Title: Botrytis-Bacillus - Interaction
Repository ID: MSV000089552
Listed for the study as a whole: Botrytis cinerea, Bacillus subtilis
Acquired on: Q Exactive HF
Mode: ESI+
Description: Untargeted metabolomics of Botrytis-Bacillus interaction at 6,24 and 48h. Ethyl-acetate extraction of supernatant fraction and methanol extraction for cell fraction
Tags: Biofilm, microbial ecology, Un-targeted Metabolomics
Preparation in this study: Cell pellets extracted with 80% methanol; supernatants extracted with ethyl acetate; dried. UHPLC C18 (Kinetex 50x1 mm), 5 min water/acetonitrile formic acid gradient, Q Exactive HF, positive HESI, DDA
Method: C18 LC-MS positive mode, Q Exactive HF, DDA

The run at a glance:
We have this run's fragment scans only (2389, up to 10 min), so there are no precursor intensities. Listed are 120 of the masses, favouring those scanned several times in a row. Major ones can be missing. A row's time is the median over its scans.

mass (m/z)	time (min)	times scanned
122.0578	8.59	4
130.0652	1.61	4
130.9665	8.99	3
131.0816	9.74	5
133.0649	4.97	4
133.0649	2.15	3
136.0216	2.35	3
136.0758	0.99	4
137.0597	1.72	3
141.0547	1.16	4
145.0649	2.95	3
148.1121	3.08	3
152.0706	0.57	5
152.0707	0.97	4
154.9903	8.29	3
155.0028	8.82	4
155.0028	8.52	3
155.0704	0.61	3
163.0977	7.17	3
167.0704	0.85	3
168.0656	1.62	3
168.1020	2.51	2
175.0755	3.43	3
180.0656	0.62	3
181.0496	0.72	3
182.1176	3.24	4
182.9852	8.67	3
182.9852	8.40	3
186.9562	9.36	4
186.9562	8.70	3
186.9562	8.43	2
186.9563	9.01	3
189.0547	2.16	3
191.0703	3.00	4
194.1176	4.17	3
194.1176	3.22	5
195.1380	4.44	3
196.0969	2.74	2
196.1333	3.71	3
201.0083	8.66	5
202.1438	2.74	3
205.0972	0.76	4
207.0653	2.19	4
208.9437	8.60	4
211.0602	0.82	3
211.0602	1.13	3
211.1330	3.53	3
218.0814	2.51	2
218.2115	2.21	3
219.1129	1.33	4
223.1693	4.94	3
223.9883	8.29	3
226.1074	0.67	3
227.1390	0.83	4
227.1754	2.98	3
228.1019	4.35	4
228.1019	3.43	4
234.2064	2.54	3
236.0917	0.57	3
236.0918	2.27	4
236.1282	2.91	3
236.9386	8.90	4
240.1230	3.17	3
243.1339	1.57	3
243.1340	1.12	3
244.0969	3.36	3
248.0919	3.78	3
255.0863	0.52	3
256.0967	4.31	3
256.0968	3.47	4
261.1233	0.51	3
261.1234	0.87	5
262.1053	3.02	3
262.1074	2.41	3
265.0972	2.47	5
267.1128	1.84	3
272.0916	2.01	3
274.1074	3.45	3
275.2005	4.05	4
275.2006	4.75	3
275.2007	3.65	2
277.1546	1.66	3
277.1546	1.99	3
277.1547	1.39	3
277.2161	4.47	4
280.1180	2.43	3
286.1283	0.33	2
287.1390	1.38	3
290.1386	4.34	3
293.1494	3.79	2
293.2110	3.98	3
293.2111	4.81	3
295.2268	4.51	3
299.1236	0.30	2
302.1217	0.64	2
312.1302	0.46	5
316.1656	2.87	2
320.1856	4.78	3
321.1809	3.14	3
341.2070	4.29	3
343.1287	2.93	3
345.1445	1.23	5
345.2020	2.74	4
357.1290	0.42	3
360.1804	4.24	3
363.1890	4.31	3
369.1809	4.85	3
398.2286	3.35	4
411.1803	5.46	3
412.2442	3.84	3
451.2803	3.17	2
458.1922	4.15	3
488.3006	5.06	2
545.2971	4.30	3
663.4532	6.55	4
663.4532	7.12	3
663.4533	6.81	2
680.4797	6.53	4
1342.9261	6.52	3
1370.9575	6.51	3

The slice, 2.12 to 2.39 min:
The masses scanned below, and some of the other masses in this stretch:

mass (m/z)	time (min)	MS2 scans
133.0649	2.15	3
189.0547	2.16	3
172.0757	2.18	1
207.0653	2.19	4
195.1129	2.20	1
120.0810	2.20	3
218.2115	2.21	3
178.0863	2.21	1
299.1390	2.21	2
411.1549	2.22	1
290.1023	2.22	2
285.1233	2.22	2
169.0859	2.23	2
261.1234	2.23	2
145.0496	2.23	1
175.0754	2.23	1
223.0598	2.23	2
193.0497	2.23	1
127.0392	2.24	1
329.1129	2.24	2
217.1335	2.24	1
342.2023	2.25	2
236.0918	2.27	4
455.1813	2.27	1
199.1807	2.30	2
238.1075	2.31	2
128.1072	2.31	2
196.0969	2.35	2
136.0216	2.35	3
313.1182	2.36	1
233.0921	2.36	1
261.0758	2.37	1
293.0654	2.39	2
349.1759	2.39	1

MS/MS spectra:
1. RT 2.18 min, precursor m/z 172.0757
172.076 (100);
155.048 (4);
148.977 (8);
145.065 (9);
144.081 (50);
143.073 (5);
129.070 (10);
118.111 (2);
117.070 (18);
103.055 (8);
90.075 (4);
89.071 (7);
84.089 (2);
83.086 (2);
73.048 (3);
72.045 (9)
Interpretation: Ion formula C11H10NO+; adduct and structure open. Confidence 1.00.
Fragment ions:
  72.045 = C3H6NO+
  103.055 = C8H7+
  117.070 = C9H9+
  129.070 = C10H9+
  144.081 = C10H10N+
  145.065 = C10H9O+
  172.076 = precursor

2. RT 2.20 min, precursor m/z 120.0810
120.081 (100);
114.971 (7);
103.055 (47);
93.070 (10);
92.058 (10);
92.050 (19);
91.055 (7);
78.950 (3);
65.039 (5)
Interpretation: Ion formula C8H10N+; adduct and structure open. Confidence 1.00.
Fragment ions:
  65.039 = C5H5+
  91.055 = C7H7+
  92.050 = C6H6N+
  93.070 = C7H9+
  103.055 = C8H7+
  120.081 = precursor

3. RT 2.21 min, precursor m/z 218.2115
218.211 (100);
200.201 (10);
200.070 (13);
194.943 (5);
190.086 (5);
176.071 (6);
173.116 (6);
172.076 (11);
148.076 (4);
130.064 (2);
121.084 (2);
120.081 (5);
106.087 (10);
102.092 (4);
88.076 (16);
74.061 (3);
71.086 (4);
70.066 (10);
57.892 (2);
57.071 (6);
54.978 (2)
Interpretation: Ion formula C12H28NO2+; adduct and structure open. Confidence 1.00.
Fragment ions:
  57.071 = C4H9+
  71.086 = C5H11+
  200.201 = C12H26NO+
  218.211 = precursor

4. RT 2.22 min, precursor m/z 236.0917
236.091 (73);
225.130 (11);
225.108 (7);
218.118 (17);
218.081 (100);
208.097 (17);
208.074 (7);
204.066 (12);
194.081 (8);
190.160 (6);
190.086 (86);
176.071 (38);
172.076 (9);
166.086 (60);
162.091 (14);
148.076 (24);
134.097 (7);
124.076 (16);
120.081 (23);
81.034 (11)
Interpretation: Ion C12H14NO4+, likely [M+H]+ of C12H13NO4; structure open. Confidence 0.85.
Candidates for C12H13NO4 [M+H]+, with the chance of each:
  2-(2-oxopropanoylamino)-3-phenylpropanoic acid, CC(=O)C(=O)NC(Cc1ccccc1)C(=O)O (0.26)
  none of these (0.74)
Fragment ions:
  81.034 = C5H5O+
  120.081 = C8H10N+
  124.076 = C7H10NO+
  134.097 = C9H12N+
  148.076 = C9H10NO+
  162.091 = C10H12NO+
  166.086 = C9H12NO2+
  172.076 = C11H10NO+
  176.071 = C10H10NO2+
  190.086 = C11H12NO2+
  194.081 = C10H12NO3+
  204.066 = C11H10NO3+
  208.097 = C11H14NO3+
  218.081 = C12H12NO3+
  236.091 = precursor

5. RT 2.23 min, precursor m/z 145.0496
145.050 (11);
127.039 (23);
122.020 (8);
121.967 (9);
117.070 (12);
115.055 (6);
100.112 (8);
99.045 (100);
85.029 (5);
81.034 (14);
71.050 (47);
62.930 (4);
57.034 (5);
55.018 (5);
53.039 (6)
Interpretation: Ion formula C6H9O4+; adduct and structure open. Confidence 1.00.
Fragment ions:
  53.039 = C4H5+
  55.018 = C3H3O+
  57.034 = C3H5O+
  71.050 = C4H7O+
  81.034 = C5H5O+
  85.029 = C4H5O2+
  99.045 = C5H7O2+
  127.039 = C6H7O3+
  145.050 = precursor

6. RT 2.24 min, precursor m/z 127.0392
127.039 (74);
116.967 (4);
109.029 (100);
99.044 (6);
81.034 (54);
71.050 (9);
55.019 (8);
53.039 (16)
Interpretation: Ion formula C6H7O3+; adduct and structure open. Confidence 1.00.
Fragment ions:
  53.039 = C4H5+
  55.019 = C3H3O+
  71.050 = C4H7O+
  81.034 = C5H5O+
  99.044 = C5H7O2+
  109.029 = C6H5O2+
  127.039 = precursor

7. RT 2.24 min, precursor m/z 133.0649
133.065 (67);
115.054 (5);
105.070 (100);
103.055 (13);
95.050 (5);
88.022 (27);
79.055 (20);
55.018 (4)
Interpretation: Ion formula C9H9O+; adduct and structure open. Confidence 1.00.
Fragment ions:
  55.018 = C3H3O+
  79.055 = C6H7+
  95.050 = C6H7O+
  103.055 = C8H7+
  105.070 = C8H9+
  115.054 = C9H7+
  133.065 = precursor

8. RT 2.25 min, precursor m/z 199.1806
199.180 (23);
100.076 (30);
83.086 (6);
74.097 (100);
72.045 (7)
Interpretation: Ion C11H23N2O+, likely [M+H]+ of C11H22N2O; structure open. Confidence 0.94. Class: Organic carbonic acids and derivatives.
Candidates for C11H22N2O [M+H]+, with the chance of each:
  3-cyclohexyl-1,1-diethylurea, CCN(CC)C(=O)NC1CCCCC1 (0.20)
  none of these (0.80)
Fragment ions:
  72.045 = C3H6NO+
  74.097 = C4H12N+
  83.086 = C6H11+
  100.076 = C5H10NO+
  199.180 = precursor

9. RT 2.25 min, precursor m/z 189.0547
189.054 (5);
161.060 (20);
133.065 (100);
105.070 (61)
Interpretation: Ion formula C11H9O3+; adduct and structure open. Confidence 1.00.
Fragment ions:
  105.070 = C8H9+
  133.065 = C9H9O+
  161.060 = C10H9O2+
  189.054 = precursor

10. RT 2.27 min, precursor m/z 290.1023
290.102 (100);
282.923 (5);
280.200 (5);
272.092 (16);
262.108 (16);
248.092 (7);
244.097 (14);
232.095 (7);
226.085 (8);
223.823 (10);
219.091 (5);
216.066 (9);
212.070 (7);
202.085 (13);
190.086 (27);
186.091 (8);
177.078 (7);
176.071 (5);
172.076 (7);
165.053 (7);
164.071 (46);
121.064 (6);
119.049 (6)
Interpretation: Ion formula C15H16NO5+; adduct and structure open. Confidence 1.00.
Fragment ions:
  119.049 = C8H7O+
  121.064 = C8H9O+
  164.071 = C9H10NO2+
  172.076 = C11H10NO+
  176.071 = C10H10NO2+
  177.078 = C10H11NO2+•
  186.091 = C12H12NO+
  190.086 = C11H12NO2+
  216.066 = C12H10NO3+
  244.097 = C14H14NO3+
  248.092 = C13H14NO4+
  262.108 = C14H16NO4+
  272.092 = C15H14NO4+
  290.102 = precursor

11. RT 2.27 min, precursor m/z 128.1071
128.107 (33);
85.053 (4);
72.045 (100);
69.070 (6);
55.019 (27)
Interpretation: Ion formula C7H14NO+; adduct and structure open. Confidence 1.00. Class: Carboxylic acids and derivatives. May be an in-source fragment.
Fragment ions:
  55.019 = C3H3O+
  69.070 = C5H9+
  72.045 = C3H6NO+
  128.107 = precursor

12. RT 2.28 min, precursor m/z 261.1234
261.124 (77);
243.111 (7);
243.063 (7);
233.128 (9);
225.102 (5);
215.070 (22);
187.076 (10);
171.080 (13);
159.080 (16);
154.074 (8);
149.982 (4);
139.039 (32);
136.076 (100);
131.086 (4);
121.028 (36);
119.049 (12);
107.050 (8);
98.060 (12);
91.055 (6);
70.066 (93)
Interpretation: Ion formula C14H17N2O3+; adduct and structure open. Confidence 1.00. Class: Carboxylic acids and derivatives.
Fragment ions:
  70.066 = C4H8N+
  91.055 = C7H7+
  98.060 = C5H8NO+
  107.050 = C7H7O+
  119.049 = C8H7O+
  121.028 = C7H5O2+
  131.086 = C10H11+
  136.076 = C8H10NO+
  139.039 = C7H7O3+
  159.080 = C11H11O+
  171.080 = C12H11O+
  187.076 = C12H11O2+
  215.070 = C13H11O3+
  225.102 = C14H13N2O+
  261.124 = precursor

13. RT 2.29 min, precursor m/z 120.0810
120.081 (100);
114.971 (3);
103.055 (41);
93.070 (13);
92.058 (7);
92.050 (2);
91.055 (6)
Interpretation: Ion formula C8H10N+; adduct and structure open. Confidence 1.00. Class: Organonitrogen compounds. May be an in-source fragment.
Fragment ions:
  91.055 = C7H7+
  92.050 = C6H6N+
  93.070 = C7H9+
  103.055 = C8H7+
  120.081 = precursor

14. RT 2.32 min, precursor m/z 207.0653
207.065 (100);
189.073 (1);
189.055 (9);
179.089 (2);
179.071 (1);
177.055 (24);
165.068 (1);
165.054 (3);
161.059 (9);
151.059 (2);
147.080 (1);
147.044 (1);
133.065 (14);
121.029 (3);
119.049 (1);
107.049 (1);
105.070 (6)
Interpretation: Ion formula C11H11O4+; adduct and structure open. Confidence 1.00.
Fragment ions:
  105.070 = C8H9+
  107.049 = C7H7O+
  119.049 = C8H7O+
  121.029 = C7H5O2+
  133.065 = C9H9O+
  147.044 = C9H7O2+
  161.059 = C10H9O2+
  165.054 = C9H9O3+
  177.055 = C10H9O3+
  179.071 = C10H11O3+
  189.055 = C11H9O3+
  207.065 = precursor

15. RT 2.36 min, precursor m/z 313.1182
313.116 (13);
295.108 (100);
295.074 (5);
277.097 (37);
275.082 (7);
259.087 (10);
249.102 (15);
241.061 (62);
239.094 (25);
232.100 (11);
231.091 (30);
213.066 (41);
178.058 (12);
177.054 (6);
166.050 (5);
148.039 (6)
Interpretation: Ion C17H17N2O4+, likely [M+H]+ of C17H16N2O4; structure open. Confidence 0.89.
Fragment ions:
  148.039 = C8H6NO2+
  166.050 = C8H8NO3+
  213.066 = C12H9N2O2+
  232.100 = C16H12N2+•
  239.094 = C15H13NO2+•
  241.061 = C13H9N2O3+
  249.102 = C16H13N2O+
  259.087 = C17H11N2O+
  277.097 = C17H13N2O2+
  295.108 = C17H15N2O3+
  313.116 = precursor

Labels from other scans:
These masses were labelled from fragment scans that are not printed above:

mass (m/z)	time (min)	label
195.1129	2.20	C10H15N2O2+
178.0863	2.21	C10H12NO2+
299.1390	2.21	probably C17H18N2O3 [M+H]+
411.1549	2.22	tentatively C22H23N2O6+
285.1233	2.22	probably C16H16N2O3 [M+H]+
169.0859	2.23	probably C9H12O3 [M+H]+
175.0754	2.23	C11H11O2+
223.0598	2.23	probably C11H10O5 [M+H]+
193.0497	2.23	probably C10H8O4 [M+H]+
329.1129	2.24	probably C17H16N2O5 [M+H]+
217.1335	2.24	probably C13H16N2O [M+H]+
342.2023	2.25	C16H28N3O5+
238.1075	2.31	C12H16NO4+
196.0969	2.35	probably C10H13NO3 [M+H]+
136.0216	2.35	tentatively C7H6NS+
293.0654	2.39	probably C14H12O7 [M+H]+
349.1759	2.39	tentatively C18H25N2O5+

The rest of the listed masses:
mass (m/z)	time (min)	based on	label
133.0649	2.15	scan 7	C9H9O+
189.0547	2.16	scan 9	C11H9O3+
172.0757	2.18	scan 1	C11H10NO+
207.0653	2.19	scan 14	C11H11O4+
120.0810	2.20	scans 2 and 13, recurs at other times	C8H10N+ (perhaps background, or a peak's tail)
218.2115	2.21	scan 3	C12H28NO2+
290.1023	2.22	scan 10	C15H16NO5+
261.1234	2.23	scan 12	C14H17N2O3+
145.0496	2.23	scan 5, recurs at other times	C6H9O4+ (perhaps background, or a peak's tail)
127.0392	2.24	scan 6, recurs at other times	C6H7O3+ (perhaps background, or a peak's tail)
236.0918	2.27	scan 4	probably C12H13NO4 [M+H]+
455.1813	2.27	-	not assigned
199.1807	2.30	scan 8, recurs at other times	probably C11H22N2O [M+H]+ (perhaps background, or a peak's tail)
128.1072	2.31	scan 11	C7H14NO+
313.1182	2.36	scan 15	probably C17H16N2O4 [M+H]+
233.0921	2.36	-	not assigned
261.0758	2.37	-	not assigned